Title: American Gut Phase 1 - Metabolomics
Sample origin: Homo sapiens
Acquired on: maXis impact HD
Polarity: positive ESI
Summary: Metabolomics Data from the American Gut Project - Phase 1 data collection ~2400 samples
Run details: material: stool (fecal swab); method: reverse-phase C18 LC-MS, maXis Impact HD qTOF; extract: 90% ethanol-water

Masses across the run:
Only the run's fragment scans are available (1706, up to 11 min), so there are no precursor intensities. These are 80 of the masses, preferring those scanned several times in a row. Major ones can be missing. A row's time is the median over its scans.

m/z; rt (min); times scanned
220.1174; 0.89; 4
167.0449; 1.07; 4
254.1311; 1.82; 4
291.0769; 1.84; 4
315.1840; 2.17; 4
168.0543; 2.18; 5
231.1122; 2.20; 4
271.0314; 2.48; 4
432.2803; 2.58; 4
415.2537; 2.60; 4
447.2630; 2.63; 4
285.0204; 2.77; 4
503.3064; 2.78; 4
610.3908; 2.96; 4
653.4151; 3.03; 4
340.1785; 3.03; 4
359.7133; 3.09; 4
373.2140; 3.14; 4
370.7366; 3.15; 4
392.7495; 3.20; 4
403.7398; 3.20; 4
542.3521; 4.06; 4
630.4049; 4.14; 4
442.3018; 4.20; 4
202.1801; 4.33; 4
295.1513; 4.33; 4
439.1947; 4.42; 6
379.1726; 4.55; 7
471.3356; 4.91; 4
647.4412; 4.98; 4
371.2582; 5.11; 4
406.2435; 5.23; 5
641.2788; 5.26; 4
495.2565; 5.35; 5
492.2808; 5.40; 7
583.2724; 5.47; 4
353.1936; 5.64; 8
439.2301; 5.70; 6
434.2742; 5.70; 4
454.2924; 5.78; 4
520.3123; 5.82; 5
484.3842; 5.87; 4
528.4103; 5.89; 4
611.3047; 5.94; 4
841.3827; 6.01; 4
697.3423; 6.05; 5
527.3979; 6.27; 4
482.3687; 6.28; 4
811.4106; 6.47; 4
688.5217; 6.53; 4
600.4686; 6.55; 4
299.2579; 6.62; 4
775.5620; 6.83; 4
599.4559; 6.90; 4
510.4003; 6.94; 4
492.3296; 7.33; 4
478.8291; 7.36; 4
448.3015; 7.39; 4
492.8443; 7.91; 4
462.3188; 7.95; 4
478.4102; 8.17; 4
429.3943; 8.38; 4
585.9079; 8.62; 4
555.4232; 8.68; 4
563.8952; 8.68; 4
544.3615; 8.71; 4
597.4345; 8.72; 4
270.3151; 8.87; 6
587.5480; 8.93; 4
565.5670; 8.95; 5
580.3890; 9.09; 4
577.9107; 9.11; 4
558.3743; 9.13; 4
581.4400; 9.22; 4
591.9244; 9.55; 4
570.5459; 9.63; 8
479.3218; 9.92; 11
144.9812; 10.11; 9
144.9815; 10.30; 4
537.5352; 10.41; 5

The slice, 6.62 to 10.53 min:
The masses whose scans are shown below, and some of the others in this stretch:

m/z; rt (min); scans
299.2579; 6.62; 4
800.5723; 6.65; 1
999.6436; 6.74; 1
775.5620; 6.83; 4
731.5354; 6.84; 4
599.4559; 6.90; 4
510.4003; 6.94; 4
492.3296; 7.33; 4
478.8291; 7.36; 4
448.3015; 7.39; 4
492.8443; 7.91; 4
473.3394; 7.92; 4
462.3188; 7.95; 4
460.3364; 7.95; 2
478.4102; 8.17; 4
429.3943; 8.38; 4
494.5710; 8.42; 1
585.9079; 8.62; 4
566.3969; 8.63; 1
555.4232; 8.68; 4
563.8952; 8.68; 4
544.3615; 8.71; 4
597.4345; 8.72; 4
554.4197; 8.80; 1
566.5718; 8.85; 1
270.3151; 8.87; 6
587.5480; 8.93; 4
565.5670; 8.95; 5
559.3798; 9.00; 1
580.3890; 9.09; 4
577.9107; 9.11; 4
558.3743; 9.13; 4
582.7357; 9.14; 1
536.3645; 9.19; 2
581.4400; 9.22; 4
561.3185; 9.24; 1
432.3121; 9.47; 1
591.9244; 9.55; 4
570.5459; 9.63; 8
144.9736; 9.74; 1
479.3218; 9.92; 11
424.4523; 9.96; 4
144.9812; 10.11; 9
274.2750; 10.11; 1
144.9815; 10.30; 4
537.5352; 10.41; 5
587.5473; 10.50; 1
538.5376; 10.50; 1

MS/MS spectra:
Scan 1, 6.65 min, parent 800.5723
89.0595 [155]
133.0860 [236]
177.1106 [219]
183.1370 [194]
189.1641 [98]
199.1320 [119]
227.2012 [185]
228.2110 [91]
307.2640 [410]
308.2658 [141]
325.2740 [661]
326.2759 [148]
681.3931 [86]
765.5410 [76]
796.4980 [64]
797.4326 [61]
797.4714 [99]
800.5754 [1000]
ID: Tentative composition C48H79O9+. The selected precursor is its M+1 isotope peak. Estimated probability 0.63.

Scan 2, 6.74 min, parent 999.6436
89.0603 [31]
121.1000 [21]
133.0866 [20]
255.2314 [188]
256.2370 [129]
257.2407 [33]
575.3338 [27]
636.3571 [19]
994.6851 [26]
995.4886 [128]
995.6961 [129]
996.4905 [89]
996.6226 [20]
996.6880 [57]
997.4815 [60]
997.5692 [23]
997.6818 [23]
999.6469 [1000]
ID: Tentative composition C48H96NaO19+. Another ion of the same compound would help confirm this.

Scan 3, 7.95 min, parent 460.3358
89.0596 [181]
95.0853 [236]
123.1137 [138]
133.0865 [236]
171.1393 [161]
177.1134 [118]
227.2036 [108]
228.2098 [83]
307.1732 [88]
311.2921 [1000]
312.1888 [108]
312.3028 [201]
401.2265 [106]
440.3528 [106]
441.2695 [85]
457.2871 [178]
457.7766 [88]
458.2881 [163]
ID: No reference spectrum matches. No confident formula. By mass alone: 95.0853 C7H11+, 89.0596 C4H9O2+.

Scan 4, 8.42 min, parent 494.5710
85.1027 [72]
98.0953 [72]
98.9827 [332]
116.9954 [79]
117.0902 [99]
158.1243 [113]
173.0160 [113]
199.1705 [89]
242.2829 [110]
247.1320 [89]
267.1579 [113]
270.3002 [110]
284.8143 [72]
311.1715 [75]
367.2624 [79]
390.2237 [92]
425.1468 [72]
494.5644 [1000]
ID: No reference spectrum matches. No confident formula. By mass alone: 98.0953 C6H12N+.

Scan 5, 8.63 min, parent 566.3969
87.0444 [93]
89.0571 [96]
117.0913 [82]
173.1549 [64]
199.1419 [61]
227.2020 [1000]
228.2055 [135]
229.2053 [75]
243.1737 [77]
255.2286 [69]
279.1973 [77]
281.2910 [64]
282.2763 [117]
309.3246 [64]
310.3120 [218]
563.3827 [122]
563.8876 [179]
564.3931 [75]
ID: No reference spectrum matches. No confident formula. By mass alone: 117.0913 C6H13O2+, 87.0444 C4H7O2+.

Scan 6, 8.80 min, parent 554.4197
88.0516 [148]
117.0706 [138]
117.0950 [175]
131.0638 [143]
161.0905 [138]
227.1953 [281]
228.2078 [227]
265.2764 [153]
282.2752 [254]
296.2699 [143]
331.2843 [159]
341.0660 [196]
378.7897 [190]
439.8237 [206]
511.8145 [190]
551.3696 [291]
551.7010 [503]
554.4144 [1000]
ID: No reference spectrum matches. No confident formula. By mass alone: 117.0706 C9H9+.

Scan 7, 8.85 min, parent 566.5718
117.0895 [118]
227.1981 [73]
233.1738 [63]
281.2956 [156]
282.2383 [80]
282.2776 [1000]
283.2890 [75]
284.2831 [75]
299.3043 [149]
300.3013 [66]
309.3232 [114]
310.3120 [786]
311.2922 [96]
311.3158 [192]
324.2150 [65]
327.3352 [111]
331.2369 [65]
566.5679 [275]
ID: Tentative composition C36H73N2O2+. The selected precursor is its M+1 isotope peak. Estimated probability 0.68.

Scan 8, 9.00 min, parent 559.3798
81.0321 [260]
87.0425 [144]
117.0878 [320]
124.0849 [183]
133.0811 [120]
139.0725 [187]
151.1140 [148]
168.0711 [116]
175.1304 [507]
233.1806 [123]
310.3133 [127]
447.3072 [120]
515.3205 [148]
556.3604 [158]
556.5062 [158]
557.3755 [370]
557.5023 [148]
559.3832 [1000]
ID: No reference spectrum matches. No confident formula.

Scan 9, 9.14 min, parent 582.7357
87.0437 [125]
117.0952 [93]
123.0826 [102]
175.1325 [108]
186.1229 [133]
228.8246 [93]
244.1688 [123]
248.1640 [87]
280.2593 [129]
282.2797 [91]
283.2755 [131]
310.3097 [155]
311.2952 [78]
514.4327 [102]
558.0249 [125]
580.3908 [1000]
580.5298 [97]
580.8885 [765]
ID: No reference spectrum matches. No confident formula. By mass alone: 87.0437 C4H7O2+.

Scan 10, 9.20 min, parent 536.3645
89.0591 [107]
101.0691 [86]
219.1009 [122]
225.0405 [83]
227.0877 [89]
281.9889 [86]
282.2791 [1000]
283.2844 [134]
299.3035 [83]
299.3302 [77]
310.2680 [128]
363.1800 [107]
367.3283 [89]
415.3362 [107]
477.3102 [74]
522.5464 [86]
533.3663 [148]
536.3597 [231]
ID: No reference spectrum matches. No confident formula. By mass alone: 89.0591 C4H9O2+.

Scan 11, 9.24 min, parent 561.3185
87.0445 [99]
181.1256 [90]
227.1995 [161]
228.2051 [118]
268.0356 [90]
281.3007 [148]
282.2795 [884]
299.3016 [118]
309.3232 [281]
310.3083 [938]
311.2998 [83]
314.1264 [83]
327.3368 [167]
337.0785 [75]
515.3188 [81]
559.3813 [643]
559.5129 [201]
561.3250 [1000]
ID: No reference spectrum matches. No confident formula. By mass alone: 87.0445 C4H7O2+.

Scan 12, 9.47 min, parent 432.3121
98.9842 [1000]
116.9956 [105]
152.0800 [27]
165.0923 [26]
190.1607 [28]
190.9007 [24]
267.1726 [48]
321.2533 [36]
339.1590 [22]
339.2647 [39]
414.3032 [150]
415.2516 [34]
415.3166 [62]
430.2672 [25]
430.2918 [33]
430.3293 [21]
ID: Tentative composition C26H42NO4+. A better scan would help confirm this. Much of the strong signal is not assigned to this ion.

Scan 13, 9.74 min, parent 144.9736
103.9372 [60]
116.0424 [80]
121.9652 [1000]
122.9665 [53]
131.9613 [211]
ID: Likely inorganic or metal-containing ion. Estimated probability 0.80.

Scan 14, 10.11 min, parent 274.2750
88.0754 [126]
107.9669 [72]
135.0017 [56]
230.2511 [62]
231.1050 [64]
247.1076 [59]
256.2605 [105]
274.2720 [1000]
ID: Tentative composition C16H36NO2+.

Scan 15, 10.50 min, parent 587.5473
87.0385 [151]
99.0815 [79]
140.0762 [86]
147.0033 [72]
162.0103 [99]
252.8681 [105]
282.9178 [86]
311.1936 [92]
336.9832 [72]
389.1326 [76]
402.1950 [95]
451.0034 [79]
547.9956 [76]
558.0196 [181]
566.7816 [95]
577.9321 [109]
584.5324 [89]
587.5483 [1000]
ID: Tentative composition C36H72N2NaO2+. Another ion of the same compound would help confirm this.

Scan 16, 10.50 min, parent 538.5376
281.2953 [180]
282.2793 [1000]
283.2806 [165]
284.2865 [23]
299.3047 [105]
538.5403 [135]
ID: Tentatively N-[2-(hexadecanoylamino)ethyl]hexadecanamide, CCCCCCCCCCCCCCCC(=O)NCCNC(=O)CCCCCCCCCCCCCCC or a related isomer (C34H68N2O2, [M+H]+). The selected precursor is its M+1 isotope peak. Estimated probability 0.53.

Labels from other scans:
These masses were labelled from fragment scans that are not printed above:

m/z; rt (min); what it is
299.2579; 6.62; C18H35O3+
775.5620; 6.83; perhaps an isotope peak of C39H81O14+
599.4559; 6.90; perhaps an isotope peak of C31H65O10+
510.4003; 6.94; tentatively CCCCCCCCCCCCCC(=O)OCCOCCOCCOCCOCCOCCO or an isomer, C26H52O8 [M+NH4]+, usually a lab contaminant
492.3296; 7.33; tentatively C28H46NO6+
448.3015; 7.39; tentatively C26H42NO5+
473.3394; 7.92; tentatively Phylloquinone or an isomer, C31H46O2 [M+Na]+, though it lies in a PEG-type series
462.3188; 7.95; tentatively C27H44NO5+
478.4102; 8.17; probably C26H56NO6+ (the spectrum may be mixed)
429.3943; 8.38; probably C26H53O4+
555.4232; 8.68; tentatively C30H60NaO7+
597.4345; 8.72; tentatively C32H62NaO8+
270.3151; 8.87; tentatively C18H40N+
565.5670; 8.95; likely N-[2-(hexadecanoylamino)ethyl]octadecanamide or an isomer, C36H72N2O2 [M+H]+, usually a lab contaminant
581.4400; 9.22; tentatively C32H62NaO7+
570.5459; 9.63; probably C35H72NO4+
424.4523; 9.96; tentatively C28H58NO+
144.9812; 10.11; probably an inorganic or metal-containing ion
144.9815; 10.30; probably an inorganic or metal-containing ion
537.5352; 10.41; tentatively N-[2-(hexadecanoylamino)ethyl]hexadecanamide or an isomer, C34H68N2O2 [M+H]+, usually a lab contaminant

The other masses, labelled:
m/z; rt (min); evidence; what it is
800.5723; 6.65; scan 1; perhaps an isotope peak of C48H79O9+
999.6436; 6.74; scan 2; tentatively C48H96NaO19+
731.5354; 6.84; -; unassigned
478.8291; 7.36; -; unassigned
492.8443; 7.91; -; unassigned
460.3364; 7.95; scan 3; unassigned
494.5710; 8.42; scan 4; unassigned
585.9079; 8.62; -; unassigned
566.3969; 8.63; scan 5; unassigned
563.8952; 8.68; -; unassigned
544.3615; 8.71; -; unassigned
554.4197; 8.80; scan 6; unassigned
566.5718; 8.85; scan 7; perhaps an isotope peak of C36H73N2O2+
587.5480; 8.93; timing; probably [M+Na]+ of the molecule that gives 565.5670 (likely N-[2-(hexadecanoylamino)ethyl]octadecanamide or an isomer), usually a lab contaminant
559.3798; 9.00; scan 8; unassigned
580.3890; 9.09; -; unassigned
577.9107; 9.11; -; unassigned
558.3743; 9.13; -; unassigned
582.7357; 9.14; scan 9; unassigned
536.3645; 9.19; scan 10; unassigned
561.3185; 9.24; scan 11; unassigned
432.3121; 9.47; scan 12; tentatively C26H42NO4+ (the spectrum may be mixed)
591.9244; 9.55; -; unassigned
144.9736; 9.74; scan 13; probably an inorganic or metal-containing ion
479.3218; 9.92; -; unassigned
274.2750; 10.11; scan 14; tentatively C16H36NO2+
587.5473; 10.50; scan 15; tentatively C36H72N2NaO2+
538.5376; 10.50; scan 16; perhaps an isotope peak of C34H69N2O2+

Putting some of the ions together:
- At 8.95 min, 2 masses probably come from one molecule, likely N-[2-(hexadecanoylamino)ethyl]octadecanamide or an isomer (C36H72N2O2), usually a lab contaminant: 565.5670 [M+H]+ and 587.5480 [M+Na]+.